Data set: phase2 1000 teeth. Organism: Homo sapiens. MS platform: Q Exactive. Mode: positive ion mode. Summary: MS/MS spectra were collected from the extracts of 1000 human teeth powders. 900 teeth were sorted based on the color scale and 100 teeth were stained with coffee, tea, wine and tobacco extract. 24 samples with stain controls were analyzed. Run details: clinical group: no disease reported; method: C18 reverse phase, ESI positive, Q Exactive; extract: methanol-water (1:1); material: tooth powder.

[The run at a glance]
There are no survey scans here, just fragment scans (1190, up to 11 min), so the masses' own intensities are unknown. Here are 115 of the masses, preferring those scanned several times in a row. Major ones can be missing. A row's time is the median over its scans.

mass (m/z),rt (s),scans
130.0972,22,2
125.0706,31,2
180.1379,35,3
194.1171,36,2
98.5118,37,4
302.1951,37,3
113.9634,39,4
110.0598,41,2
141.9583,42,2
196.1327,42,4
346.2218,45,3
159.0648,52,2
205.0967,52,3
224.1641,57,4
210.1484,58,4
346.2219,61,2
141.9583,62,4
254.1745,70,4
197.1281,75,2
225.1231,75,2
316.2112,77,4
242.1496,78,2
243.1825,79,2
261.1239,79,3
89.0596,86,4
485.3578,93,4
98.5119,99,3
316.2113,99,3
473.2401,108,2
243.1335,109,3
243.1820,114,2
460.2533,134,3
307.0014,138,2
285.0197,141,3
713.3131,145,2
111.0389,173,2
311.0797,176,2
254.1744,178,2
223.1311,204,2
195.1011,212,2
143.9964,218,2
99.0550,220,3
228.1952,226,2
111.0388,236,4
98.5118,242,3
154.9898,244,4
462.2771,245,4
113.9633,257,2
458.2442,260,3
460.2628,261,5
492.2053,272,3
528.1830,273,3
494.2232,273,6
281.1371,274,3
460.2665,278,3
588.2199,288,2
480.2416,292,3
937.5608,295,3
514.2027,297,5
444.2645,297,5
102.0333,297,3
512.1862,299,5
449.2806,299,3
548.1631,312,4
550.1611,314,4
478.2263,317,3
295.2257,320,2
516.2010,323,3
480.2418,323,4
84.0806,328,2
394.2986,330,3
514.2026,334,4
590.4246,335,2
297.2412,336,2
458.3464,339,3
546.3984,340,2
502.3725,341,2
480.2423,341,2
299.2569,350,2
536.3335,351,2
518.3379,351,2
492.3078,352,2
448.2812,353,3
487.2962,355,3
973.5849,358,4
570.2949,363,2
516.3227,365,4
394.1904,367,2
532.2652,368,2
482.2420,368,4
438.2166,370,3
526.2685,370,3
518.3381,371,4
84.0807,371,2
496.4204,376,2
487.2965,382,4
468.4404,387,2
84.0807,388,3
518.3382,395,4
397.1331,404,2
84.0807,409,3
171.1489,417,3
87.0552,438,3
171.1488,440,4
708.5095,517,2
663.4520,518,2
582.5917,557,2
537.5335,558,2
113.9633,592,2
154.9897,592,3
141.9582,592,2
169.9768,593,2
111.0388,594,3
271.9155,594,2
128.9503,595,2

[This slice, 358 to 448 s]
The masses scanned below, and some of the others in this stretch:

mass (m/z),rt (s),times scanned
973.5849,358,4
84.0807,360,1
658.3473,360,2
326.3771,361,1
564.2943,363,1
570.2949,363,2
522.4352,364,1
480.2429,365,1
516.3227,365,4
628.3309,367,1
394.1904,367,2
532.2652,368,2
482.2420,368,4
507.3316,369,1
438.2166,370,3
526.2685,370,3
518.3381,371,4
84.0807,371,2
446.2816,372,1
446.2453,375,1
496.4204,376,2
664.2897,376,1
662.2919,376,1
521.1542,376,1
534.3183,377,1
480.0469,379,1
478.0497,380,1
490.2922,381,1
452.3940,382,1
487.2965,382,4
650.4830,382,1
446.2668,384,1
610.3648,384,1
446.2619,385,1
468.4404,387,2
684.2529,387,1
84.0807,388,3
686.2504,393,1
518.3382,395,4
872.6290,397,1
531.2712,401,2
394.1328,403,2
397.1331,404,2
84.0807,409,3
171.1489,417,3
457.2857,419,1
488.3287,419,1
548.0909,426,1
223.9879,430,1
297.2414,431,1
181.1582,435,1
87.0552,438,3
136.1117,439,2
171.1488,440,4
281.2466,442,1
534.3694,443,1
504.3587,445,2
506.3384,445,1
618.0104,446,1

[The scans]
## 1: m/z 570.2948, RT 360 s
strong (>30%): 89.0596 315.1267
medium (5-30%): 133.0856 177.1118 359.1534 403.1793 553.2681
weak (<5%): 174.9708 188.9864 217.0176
Low-mass fragments fit 133.0856 C6H13O3+, 89.0596 C4H9O2+. Possible markers: 133.0856 (polyethylene glycol unit), 89.0596 (polyethylene glycol unit).

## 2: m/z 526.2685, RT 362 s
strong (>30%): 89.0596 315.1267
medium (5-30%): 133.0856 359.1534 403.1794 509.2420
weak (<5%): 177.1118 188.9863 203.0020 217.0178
Losses from the precursor: NH3 to 509.2420. Low-mass fragments fit 133.0856 C6H13O3+, 89.0596 C4H9O2+. Possible markers: 133.0856 (polyethylene glycol unit), 89.0596 (polyethylene glycol unit).

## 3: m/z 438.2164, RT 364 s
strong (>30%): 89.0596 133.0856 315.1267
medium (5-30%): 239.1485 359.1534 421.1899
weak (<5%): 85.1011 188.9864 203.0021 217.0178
Ion C21H38Cl2NO4+, likely [M+NH4]+ of C21H34Cl2O4; structure open. Likely class: Benzene and substituted derivatives.
Chance of each structure for C21H34Cl2O4 [M+NH4]+:
- 9% CCCCCCCCCc1cc(Cl)c(OCCOCCOCCO)c(Cl)c1 (in silico)
- 3% CCCCCCCCCc1cc(Cl)cc(Cl)c1OCCOCCOCCO (in silico)
- 88% something else
Peaks:
- 85.1011 C6H13+
- 188.9864 C8H7Cl2O+
- 359.1534 C19H29Cl2O2+
- 421.1899 C21H35Cl2O4+ (NH3 lost)

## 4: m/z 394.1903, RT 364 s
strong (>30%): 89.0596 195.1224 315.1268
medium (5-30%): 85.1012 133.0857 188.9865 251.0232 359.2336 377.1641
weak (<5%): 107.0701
Tentative composition C19H34Cl2NO3+.
Peaks:
- 85.1012 C6H13+
- 107.0701 C4H11O3+
- 188.9865 C8H7Cl2O+
- 251.0232 C10H13Cl2O3+
- 315.1268 C17H25Cl2O+
- 377.1641 C19H31Cl2O3+ (NH3 lost)

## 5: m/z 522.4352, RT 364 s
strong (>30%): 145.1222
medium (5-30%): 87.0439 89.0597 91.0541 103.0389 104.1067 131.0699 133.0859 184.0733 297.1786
Ion C28H60NO7+, likely [M+NH4]+ of C28H56O7; structure open. A better scan would help confirm this.
Peaks:
- 87.0439 C4H7O2+
- 91.0541 C7H7+
- 103.0389 C4H7O3+
- 131.0699 C6H11O3+
- 145.1222 C8H17O2+

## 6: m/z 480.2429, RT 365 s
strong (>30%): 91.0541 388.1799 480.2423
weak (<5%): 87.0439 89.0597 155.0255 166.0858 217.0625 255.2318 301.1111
Low-mass fragments fit 91.0541 C7H7+, 89.0597 C4H9O2+, 87.0439 C4H7O2+. Possible markers: 91.0541 (benzyl or tropylium).

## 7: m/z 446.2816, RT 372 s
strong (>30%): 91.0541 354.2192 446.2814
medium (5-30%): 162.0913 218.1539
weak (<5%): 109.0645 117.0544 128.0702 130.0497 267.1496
[M]+ of C27H41ClNO2; best candidate, uncertain: Strepthonium A, CC(C)(C)CC(C)(C)c1ccc(OCCOCC[N+](C)(C)Cc2ccccc2)c(Cl)c1. Likely class: Benzene and substituted derivatives.
Chance of each structure for C27H41ClNO2 [M]+:
- 61% Strepthonium A, CC(C)(C)CC(C)(C)c1ccc(OCCOCC[N+](C)(C)Cc2ccccc2)c(Cl)c1
- 39% something else
Peaks:
- 91.0541 C7H7+
- 109.0645 C7H9O+
- 128.0702 C6H10NO2+
- 162.0913 C10H12NO+
- 218.1539 C14H20NO+
- 267.1496 C16H24ClO+
- 354.2192 C20H33ClNO2+ (C7H8 lost)
- 446.2814 precursor

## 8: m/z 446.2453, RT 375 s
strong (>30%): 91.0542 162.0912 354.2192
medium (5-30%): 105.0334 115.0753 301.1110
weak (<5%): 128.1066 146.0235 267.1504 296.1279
Low-mass fragments fit 115.0753 C6H11O2+, 91.0542 C7H7+. Possible markers: 91.0542 (benzyl or tropylium). Tentative formulas, best first: C25H37NO4P+, score 0.27.

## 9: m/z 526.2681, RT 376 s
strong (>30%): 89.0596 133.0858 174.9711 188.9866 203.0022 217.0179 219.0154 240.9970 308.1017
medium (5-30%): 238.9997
Low-mass fragments fit 133.0858 C6H13O3+, 89.0596 C4H9O2+. Possible markers: 133.0858 (polyethylene glycol unit), 89.0596 (polyethylene glycol unit).

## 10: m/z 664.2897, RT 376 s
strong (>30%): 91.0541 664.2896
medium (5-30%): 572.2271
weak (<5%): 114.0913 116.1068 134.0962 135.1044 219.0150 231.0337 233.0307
Low-mass fragments fit 134.0962 C9H12N+, 91.0541 C7H7+. Possible markers: 91.0541 (benzyl or tropylium).

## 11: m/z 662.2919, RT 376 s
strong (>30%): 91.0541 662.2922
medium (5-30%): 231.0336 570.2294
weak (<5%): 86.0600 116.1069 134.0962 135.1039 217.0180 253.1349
Low-mass fragments fit 134.0962 C9H12N+, 91.0541 C7H7+. Possible markers: 91.0541 (benzyl or tropylium). Tentative formulas, best first: C30H49NO13P+, score 0.35; C35H45NNaO10+, score 0.14.

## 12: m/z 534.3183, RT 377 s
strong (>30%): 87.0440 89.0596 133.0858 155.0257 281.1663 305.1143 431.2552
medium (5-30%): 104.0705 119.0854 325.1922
Tentative formulas, best first: C26H49NO8P+, score 0.63. Top candidate: [M+H]+ of C26H48NO8P. Assuming C26H49NO8P+: peaks explained: 431.2552 C22H40O6P+, 325.1922 C18H30O3P+, 305.1143 C13H22O6P+, 133.0858 C6H13O3+, 119.0854 C9H11+, 104.0705 C4H10NO2+, 89.0596 C4H9O2+, 87.0440 C4H7O2+.

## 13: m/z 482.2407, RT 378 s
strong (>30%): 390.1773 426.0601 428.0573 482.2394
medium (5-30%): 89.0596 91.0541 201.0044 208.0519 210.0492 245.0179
Low-mass fragments fit 91.0541 C7H7+, 89.0596 C4H9O2+. Possible markers: 91.0541 (benzyl or tropylium), 89.0596 (polyethylene glycol unit).

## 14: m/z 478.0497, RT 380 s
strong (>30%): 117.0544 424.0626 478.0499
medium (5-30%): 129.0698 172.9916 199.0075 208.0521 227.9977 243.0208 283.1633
Low-mass fragments fit 129.0698 C10H9+, 117.0544 C5H9O3+.

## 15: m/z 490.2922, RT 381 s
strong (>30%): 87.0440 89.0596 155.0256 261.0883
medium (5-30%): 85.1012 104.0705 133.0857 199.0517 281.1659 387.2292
Tentative formulas, best first: C24H45NO7P+, score 0.50. Top candidate: [M+H]+ of C24H44NO7P. Assuming C24H45NO7P+: fragment formulas: 387.2292 C20H36O5P+, 261.0883 C11H18O5P+, 199.0517 C9H12O3P+, 104.0705 C4H10NO2+, 87.0440 C4H7O2+, 85.1012 C6H13+.

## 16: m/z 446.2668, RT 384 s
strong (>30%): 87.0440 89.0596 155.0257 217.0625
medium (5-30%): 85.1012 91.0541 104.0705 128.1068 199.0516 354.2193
Low-mass fragments fit 128.1068 C7H14NO+, 104.0705 C4H10NO2+, 91.0541 C7H7+, 89.0596 C4H9O2+, 87.0440 C4H7O2+, 85.1012 C6H13+. Possible markers: 91.0541 (benzyl or tropylium), 89.0596 (polyethylene glycol unit).

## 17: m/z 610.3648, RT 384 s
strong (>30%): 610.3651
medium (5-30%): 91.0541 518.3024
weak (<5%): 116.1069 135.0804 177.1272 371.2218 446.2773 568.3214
Low-mass fragments fit 116.1069 C6H14NO+, 91.0541 C7H7+. Possible markers: 91.0541 (benzyl or tropylium).

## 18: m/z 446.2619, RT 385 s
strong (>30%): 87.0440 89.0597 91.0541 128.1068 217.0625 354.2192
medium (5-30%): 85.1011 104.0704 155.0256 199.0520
Low-mass fragments fit 128.1068 C7H14NO+, 104.0704 C4H10NO2+, 91.0541 C7H7+, 89.0597 C4H9O2+, 87.0440 C4H7O2+, 85.1011 C6H13+. Possible markers: 91.0541 (benzyl or tropylium), 89.0597 (polyethylene glycol unit). Tentative formulas, best first: C20H42NNaO6P+, score 0.35.

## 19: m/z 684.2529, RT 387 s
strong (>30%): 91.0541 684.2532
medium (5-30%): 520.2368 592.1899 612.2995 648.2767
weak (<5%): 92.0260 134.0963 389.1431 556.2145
Losses from the precursor: HCl to 648.2767. Low-mass fragments fit 134.0963 C9H12N+, 91.0541 C7H7+. Possible markers: 91.0541 (benzyl or tropylium).

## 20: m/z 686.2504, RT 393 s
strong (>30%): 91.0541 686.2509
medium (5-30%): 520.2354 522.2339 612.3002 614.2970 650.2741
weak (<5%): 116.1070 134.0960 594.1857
Losses from the precursor: HCl to 650.2741. Low-mass fragments fit 134.0960 C9H12N+, 116.1070 C6H14NO+, 91.0541 C7H7+. Possible markers: 91.0541 (benzyl or tropylium).

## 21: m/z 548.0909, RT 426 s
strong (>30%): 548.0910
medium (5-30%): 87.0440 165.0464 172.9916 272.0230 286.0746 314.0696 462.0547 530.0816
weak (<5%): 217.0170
Losses from the precursor: H2O to 530.0816. Low-mass fragments fit 87.0440 C4H7O2+. Tentative formulas, best first: C17H28NO15P2+, score 0.16.

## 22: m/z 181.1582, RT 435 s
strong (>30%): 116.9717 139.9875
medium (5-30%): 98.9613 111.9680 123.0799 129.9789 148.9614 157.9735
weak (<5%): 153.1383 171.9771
Composition C12H21O+; not identified further. Some main peaks are unassigned, so the spectrum may be mixed.

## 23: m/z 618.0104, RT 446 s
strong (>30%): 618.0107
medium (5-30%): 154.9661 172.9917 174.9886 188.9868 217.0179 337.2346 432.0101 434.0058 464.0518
Unassigned.

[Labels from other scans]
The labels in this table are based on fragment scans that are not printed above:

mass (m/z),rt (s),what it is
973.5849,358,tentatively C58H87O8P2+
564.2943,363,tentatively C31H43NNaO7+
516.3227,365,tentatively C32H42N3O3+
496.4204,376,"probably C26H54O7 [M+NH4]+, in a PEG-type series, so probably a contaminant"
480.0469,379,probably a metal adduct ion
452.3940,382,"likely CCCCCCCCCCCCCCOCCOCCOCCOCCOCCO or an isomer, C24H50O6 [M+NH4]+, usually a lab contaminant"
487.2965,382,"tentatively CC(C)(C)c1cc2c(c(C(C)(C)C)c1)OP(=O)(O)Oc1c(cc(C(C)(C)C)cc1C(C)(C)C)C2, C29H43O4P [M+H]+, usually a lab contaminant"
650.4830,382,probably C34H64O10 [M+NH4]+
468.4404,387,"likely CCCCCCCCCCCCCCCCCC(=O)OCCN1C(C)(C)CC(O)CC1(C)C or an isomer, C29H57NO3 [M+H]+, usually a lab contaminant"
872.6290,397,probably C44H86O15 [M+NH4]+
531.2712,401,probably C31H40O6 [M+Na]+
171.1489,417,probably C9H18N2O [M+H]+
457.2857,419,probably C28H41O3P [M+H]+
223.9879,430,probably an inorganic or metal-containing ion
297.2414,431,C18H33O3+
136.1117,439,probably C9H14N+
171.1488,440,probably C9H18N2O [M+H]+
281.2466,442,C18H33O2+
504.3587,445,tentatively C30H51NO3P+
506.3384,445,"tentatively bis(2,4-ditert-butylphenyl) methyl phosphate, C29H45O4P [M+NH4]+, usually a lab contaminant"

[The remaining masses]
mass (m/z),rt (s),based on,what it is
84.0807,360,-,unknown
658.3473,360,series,"probably an ethoxylated polymer, one of a series 44.026 Da apart in neutral mass"
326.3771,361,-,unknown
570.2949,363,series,"probably an ethoxylated polymer, one of a series 44.026 Da apart in neutral mass"
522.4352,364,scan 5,probably C28H56O7 [M+NH4]+
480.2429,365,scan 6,unknown
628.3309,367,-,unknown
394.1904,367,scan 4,"tentatively C19H34Cl2NO3+, in a PEG-type series, so probably a contaminant"
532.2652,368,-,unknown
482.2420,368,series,"probably an ethoxylated polymer, one of a series 44.026 Da apart in neutral mass"
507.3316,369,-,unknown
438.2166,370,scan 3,"probably C21H34Cl2O4 [M+NH4]+, in a PEG-type series, so probably a contaminant"
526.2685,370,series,"probably an ethoxylated polymer, one of a series 44.026 Da apart in neutral mass"
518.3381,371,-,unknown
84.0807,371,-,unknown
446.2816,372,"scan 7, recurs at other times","tentatively Strepthonium A, C27H41ClNO2 [M]+ (perhaps background, or a peak's tail)"
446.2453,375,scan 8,unknown
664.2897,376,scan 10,unknown
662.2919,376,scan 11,unknown
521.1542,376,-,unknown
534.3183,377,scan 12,unknown
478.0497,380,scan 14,unknown
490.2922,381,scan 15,unknown
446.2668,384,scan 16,unknown
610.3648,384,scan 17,unknown
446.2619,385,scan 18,unknown
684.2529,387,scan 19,unknown
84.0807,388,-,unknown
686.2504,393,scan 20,unknown
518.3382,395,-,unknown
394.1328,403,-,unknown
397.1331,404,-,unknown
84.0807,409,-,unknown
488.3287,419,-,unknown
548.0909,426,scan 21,unknown
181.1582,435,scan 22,probably C12H21O+ (the spectrum may be mixed)
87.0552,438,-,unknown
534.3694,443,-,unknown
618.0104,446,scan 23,unknown